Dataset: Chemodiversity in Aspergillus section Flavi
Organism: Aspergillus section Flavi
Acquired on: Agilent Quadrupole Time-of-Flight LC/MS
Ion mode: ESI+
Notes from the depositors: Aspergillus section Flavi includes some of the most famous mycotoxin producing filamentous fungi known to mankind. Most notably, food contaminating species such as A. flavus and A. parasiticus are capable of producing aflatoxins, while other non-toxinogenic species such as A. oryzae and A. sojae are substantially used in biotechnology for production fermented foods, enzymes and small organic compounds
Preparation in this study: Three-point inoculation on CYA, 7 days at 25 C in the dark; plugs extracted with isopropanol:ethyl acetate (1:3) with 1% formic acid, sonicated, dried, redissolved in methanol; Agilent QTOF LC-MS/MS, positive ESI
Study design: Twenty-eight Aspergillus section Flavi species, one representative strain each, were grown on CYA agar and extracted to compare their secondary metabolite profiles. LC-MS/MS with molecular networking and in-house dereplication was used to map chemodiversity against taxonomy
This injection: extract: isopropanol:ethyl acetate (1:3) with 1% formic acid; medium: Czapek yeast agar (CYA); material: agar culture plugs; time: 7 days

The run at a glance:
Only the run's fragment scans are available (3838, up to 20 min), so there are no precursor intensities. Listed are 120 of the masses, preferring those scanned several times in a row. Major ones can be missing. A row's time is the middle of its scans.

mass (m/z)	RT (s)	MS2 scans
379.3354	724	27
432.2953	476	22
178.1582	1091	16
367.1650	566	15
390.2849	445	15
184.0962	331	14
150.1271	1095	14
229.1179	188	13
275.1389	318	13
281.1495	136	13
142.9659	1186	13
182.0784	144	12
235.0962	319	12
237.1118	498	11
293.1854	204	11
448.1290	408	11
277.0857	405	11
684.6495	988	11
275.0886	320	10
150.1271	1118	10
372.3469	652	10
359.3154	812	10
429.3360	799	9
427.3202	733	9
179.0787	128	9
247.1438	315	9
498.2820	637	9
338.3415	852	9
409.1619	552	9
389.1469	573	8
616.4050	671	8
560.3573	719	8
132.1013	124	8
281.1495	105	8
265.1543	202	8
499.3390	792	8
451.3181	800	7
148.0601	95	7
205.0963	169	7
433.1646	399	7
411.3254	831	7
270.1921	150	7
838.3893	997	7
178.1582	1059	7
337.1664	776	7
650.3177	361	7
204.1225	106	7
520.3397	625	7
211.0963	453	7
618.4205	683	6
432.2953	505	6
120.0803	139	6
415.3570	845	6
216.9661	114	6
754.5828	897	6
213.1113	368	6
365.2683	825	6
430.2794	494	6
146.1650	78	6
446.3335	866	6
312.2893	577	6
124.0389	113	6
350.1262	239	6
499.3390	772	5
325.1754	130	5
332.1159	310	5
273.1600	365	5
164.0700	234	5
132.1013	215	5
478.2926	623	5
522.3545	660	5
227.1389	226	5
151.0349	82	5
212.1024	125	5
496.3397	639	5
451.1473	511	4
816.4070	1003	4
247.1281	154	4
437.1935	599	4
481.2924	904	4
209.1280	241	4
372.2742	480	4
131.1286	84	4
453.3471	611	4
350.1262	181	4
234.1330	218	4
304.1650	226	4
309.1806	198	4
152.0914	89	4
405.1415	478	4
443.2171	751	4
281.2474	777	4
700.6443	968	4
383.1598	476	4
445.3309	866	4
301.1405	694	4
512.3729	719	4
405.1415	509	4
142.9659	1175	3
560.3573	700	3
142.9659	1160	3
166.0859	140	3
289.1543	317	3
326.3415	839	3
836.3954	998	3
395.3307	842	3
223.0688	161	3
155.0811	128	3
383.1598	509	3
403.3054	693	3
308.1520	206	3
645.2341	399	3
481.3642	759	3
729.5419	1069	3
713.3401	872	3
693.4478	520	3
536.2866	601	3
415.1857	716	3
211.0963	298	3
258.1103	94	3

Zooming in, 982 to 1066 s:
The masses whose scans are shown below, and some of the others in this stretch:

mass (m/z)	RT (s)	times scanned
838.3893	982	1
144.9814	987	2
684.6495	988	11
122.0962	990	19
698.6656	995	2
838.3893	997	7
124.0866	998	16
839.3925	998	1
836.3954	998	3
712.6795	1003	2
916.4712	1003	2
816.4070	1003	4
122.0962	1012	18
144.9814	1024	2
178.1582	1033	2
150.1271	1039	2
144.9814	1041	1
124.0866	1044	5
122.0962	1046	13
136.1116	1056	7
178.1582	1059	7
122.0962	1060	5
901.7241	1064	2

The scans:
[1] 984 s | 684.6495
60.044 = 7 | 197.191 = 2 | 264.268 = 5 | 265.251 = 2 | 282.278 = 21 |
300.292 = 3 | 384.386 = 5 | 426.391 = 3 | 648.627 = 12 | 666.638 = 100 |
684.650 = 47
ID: Assigned product ions: 666.638 C42H84NO4+, 282.278 C18H36NO+. Ion formula C42H86NO5+; adduct and structure open. Confidence 1.00.

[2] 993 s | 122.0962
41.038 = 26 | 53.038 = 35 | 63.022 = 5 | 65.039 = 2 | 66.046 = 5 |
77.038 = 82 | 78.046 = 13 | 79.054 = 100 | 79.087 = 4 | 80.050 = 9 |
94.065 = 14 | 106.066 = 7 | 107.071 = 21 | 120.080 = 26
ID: Assigned ions: 94.065 C6H8N+, 80.050 C5H6N+, 79.054 C6H7+, 77.038 C6H5+, 53.038 C4H5+, 41.038 C3H5+. Likely formula C8H11N ([M+H]+, ion C8H12N+). Confidence 0.98. Class: Pyridines and derivatives.
Structure candidates for C8H11N [M+H]+, most likely first: 2,4,6-Trimethylpyridine, Cc1cc(C)nc(C)c1, p=0.16 | 2,3,5-Trimethylpyridine, Cc1cnc(C)c(C)c1, p=0.09 | 2,3,6-trimethylpyridine, Cc1ccc(C)c(C)n1, p=0.09 | 2,4,5-trimethylpyridine, Cc1cc(C)c(C)cn1, p=0.03 | not listed, p=0.63

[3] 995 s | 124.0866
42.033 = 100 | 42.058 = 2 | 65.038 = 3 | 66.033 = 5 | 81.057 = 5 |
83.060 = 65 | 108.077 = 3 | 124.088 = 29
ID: Fragments: 83.060 C4H7N2+, 66.033 C4H4N+, 42.033 C2H4N+. Ion formula C6H10N3+; adduct and structure open. Confidence 0.98.

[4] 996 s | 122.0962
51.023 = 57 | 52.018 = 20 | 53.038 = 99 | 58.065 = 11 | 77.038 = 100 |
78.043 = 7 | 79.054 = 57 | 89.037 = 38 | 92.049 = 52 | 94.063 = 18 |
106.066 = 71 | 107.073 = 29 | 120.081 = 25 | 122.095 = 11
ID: Fragment formulas: 77.038 C6H5+, 53.038 C4H5+. Ion formula C8H12N+; adduct and structure open. Confidence 1.00.

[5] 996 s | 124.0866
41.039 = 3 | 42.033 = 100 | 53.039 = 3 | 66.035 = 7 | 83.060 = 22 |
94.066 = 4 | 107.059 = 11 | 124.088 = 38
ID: Peaks explained: 107.059 C6H7N2+, 83.060 C4H7N2+, 42.033 C2H4N+. Ion formula C6H10N3+; adduct and structure open. Confidence 1.00.

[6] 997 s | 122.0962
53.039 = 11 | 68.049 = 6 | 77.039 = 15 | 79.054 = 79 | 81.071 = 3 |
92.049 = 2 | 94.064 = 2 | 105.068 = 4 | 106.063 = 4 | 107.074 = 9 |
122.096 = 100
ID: Peaks explained: 79.054 C6H7+, 77.039 C6H5+. Ion formula C8H12N+; adduct and structure open. Confidence 1.00. Class: Pyridines and derivatives.

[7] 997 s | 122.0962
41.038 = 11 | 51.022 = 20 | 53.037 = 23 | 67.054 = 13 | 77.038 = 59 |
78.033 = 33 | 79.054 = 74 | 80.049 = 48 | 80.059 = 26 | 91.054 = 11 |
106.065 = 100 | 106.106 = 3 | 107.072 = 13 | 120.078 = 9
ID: Assigned product ions: 106.065 C7H8N+, 79.054 C6H7+, 77.038 C6H5+. Likely formula C8H11N ([M+H]+, ion C8H12N+). Confidence 0.97.
Structure candidates for C8H11N [M+H]+, most likely first: 2,4,6-Trimethylpyridine, Cc1cc(C)nc(C)c1, p=0.28 | 2,3,6-trimethylpyridine, Cc1ccc(C)c(C)n1, p=0.06 | 2,3,5-Trimethylpyridine, Cc1cnc(C)c(C)c1, p=0.04 | not listed, p=0.62

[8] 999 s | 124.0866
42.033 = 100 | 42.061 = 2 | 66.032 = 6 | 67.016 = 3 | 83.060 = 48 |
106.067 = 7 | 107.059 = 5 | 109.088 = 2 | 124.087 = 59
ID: Peaks explained: 83.060 C4H7N2+, 42.033 C2H4N+. Ion formula C6H10N3+; adduct and structure open. Confidence 1.00.

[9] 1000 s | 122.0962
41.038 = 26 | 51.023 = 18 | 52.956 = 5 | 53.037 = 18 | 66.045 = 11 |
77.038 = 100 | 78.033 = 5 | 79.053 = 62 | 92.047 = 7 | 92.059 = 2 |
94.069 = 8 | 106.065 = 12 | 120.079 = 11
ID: Fragment formulas: 77.038 C6H5+, 41.038 C3H5+. Likely formula C8H11N ([M+H]+, ion C8H12N+). Confidence 0.98.
Structure candidates for C8H11N [M+H]+, most likely first: 2,4,6-Trimethylpyridine, Cc1cc(C)nc(C)c1, p=0.28 | 2,3,6-trimethylpyridine, Cc1ccc(C)c(C)n1, p=0.06 | 2,3,5-Trimethylpyridine, Cc1cnc(C)c(C)c1, p=0.04 | not listed, p=0.62

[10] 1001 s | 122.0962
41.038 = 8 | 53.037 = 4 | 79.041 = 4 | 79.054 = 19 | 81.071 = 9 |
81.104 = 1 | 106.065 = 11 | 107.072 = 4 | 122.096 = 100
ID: Ion formula C8H12N+; adduct and structure open. Confidence 1.00.

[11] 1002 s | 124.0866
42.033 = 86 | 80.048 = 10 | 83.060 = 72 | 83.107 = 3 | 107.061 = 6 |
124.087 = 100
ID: Assigned product ions: 83.060 C4H7N2+, 80.048 C5H6N+, 42.033 C2H4N+. Ion formula C6H10N3+; adduct and structure open. Confidence 1.00.

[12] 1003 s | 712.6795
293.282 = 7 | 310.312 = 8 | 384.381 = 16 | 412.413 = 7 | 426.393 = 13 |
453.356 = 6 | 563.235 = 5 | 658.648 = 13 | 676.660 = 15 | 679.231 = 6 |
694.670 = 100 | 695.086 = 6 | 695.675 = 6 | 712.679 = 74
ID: Assigned product ions: 694.670 C44H88NO4+, 676.660 C44H86NO3+, 658.648 C44H84NO2+, 426.393 C26H52NO3+, 412.413 C26H54NO2+, 384.381 C24H50NO2+. Likely formula C44H89NO5 ([M+H]+, ion C44H90NO5+). Confidence 0.92.

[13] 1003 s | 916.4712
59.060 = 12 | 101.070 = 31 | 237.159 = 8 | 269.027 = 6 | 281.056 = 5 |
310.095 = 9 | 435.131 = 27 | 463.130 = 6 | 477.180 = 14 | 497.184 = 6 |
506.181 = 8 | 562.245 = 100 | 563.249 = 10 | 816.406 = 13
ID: Fragments with one fitting formula: 101.070 C4H9N2O+, 59.060 C2H7N2+.

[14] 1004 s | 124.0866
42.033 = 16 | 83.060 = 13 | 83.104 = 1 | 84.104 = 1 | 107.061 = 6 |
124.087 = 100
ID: Assigned product ions: 83.060 C4H7N2+, 42.033 C2H4N+. Ion formula C6H10N3+; adduct and structure open. Confidence 1.00.

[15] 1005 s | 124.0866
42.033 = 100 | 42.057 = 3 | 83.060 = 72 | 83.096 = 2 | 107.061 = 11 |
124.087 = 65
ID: Assigned product ions: 83.060 C4H7N2+, 42.033 C2H4N+. Ion formula C6H10N3+; adduct and structure open. Confidence 1.00.

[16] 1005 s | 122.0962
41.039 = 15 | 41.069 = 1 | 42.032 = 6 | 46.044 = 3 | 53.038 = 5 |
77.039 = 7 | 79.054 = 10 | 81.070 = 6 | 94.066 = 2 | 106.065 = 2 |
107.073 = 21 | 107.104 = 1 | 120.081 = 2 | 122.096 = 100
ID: Fragment formulas: 79.054 C6H7+, 77.039 C6H5+, 41.039 C3H5+. Likely formula C8H11N ([M+H]+, ion C8H12N+). Confidence 0.91. Class: Pyridines and derivatives.
Structure candidates for C8H11N [M+H]+, most likely first: 2,4,6-Trimethylpyridine, Cc1cc(C)nc(C)c1, p=0.27 | 2,3,6-trimethylpyridine, Cc1ccc(C)c(C)n1, p=0.06 | 2,3,5-Trimethylpyridine, Cc1cnc(C)c(C)c1, p=0.04 | not listed, p=0.63

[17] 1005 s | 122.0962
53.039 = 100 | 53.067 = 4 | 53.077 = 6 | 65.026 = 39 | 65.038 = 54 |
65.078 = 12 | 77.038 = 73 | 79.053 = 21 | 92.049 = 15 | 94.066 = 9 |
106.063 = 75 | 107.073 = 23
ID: Assigned ions: 94.066 C6H8N+, 92.049 C6H6N+, 79.053 C6H7+, 77.038 C6H5+, 65.038 C5H5+, 53.039 C4H5+. Ion formula C8H12N+; adduct and structure open. Confidence 1.00. Class: Pyridines and derivatives.

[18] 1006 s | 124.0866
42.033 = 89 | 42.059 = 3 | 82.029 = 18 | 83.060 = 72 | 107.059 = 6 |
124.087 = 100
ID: Assigned product ions: 83.060 C4H7N2+, 42.033 C2H4N+. Ion formula C6H10N3+; adduct and structure open. Confidence 1.00.

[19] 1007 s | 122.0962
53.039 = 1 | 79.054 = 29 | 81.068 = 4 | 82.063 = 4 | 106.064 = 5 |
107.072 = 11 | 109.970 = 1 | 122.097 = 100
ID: Likely formula C8H11N ([M+H]+, ion C8H12N+). Confidence 0.97.
Structure candidates for C8H11N [M+H]+, most likely first: 2,4,6-Trimethylpyridine, Cc1cc(C)nc(C)c1, p=0.48 | 2,3,6-trimethylpyridine, Cc1ccc(C)c(C)n1, p=0.06 | not listed, p=0.46

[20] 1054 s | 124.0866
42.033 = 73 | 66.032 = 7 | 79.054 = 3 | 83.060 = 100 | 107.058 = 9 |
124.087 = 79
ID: Ion formula C6H10N3+; adduct and structure open. Confidence 1.00.

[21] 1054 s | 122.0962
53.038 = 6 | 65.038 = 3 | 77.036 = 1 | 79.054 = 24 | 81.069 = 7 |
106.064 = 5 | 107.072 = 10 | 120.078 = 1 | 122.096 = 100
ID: Fragments: 81.069 C6H9+, 79.054 C6H7+, 53.038 C4H5+. Likely formula C8H11N ([M+H]+, ion C8H12N+). Confidence 0.99.
Structure candidates for C8H11N [M+H]+, most likely first: 2,4,6-Trimethylpyridine, Cc1cc(C)nc(C)c1, p=0.48 | 2,3,6-trimethylpyridine, Cc1ccc(C)c(C)n1, p=0.06 | not listed, p=0.46

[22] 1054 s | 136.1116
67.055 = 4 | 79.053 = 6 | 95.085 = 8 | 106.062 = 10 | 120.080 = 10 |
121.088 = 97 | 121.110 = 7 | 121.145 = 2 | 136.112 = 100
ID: Peaks explained: 120.080 C8H10N+, 95.085 C7H11+. Ion formula C9H14N+; adduct and structure open. Confidence 1.00.

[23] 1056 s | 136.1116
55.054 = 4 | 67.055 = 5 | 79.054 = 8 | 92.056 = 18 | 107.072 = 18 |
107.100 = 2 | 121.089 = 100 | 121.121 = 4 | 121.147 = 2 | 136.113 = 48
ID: Ion formula C9H14N+; adduct and structure open. Confidence 1.00.

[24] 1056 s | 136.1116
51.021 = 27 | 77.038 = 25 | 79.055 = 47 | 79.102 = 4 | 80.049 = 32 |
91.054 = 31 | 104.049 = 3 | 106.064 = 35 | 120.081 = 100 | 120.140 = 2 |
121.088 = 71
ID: Fragments: 120.081 C8H10N+, 106.064 C7H8N+, 79.055 C6H7+. Ion formula C9H14N+; adduct and structure open. Confidence 1.00.

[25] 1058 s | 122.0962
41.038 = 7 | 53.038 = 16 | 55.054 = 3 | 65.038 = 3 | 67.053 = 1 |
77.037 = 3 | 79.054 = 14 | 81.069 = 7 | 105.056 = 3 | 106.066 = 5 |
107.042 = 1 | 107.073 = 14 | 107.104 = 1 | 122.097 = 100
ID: Assigned product ions: 79.054 C6H7+, 53.038 C4H5+. Ion formula C8H12N+; adduct and structure open. Confidence 1.00.

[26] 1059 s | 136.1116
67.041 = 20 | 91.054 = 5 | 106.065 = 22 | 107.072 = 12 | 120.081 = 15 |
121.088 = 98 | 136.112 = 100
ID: Peaks explained: 120.081 C8H10N+, 106.065 C7H8N+, 91.054 C7H7+. Ion formula C9H14N+; adduct and structure open. Confidence 1.00.

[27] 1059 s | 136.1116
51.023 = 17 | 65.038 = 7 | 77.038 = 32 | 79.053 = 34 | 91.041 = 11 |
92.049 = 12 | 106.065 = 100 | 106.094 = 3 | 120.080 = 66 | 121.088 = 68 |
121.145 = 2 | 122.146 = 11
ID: Fragments: 120.080 C8H10N+, 106.065 C7H8N+, 79.053 C6H7+. Ion formula C9H14N+; adduct and structure open. Confidence 1.00.

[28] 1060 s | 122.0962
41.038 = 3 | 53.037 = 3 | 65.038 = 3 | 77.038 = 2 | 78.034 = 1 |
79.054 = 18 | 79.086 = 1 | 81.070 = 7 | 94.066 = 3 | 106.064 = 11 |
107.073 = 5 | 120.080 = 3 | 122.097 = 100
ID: Ion formula C8H12N+; adduct and structure open. Confidence 1.00.

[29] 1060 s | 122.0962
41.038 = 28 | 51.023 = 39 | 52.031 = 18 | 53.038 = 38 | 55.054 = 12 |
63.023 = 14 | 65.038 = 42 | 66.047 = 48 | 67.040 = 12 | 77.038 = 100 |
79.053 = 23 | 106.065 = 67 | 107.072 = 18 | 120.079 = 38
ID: Fragment formulas: 106.065 C7H8N+, 77.038 C6H5+. Likely formula C8H11N ([M+H]+, ion C8H12N+). Confidence 0.97.
Structure candidates for C8H11N [M+H]+, most likely first: 2,4,6-Trimethylpyridine, Cc1cc(C)nc(C)c1, p=0.28 | 2,3,6-trimethylpyridine, Cc1ccc(C)c(C)n1, p=0.06 | 2,3,5-Trimethylpyridine, Cc1cnc(C)c(C)c1, p=0.04 | not listed, p=0.62

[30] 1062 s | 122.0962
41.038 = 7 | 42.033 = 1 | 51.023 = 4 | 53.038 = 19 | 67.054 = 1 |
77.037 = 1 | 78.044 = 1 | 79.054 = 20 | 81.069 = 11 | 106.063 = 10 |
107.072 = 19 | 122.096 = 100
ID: Fragment formulas: 81.069 C6H9+, 79.054 C6H7+, 53.038 C4H5+, 41.038 C3H5+. Ion formula C8H12N+; adduct and structure open. Confidence 1.00.

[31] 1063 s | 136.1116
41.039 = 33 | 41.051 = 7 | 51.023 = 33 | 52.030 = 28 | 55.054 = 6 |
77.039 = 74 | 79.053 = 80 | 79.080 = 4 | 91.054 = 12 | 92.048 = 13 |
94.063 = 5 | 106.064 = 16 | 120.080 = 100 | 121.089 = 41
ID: Assigned product ions: 120.080 C8H10N+, 79.053 C6H7+, 77.039 C6H5+. Ion formula C9H14N+; adduct and structure open. Confidence 1.00.

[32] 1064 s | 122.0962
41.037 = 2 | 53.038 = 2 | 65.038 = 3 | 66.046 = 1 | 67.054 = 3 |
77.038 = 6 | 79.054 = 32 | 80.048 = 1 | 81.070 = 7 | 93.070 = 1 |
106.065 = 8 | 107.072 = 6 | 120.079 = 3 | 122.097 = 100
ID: Peaks explained: 106.065 C7H8N+, 79.054 C6H7+. Likely formula C8H11N ([M+H]+, ion C8H12N+). Confidence 0.97. Class: Pyridines and derivatives.
Structure candidates for C8H11N [M+H]+, most likely first: 2,4,6-Trimethylpyridine, Cc1cc(C)nc(C)c1, p=0.48 | 2,3,6-trimethylpyridine, Cc1ccc(C)c(C)n1, p=0.06 | not listed, p=0.46

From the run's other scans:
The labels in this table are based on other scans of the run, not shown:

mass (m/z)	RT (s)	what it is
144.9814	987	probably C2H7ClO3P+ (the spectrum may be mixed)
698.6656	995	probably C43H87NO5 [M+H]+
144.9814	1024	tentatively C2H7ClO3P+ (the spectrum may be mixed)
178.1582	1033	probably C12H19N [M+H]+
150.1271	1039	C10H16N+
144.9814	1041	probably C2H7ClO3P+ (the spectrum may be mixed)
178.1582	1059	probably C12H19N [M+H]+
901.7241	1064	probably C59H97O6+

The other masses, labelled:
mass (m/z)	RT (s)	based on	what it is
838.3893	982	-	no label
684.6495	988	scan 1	C42H86NO5+
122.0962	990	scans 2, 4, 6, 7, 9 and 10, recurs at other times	probably C8H11N [M+H]+ (perhaps background, or a peak's tail)
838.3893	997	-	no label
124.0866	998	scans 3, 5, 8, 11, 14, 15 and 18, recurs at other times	C6H10N3+ (perhaps background, or a peak's tail)
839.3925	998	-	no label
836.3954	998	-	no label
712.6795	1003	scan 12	probably C44H89NO5 [M+H]+
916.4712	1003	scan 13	no label
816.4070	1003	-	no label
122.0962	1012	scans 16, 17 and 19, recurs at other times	probably C8H11N [M+H]+ (perhaps background, or a peak's tail)
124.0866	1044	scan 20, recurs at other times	C6H10N3+ (perhaps background, or a peak's tail)
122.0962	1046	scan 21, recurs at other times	probably C8H11N [M+H]+ (perhaps background, or a peak's tail)
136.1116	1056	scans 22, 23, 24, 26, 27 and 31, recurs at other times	C9H14N+ (perhaps background, or a peak's tail)
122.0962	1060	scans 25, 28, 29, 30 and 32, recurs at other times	probably C8H11N [M+H]+ (perhaps background, or a peak's tail)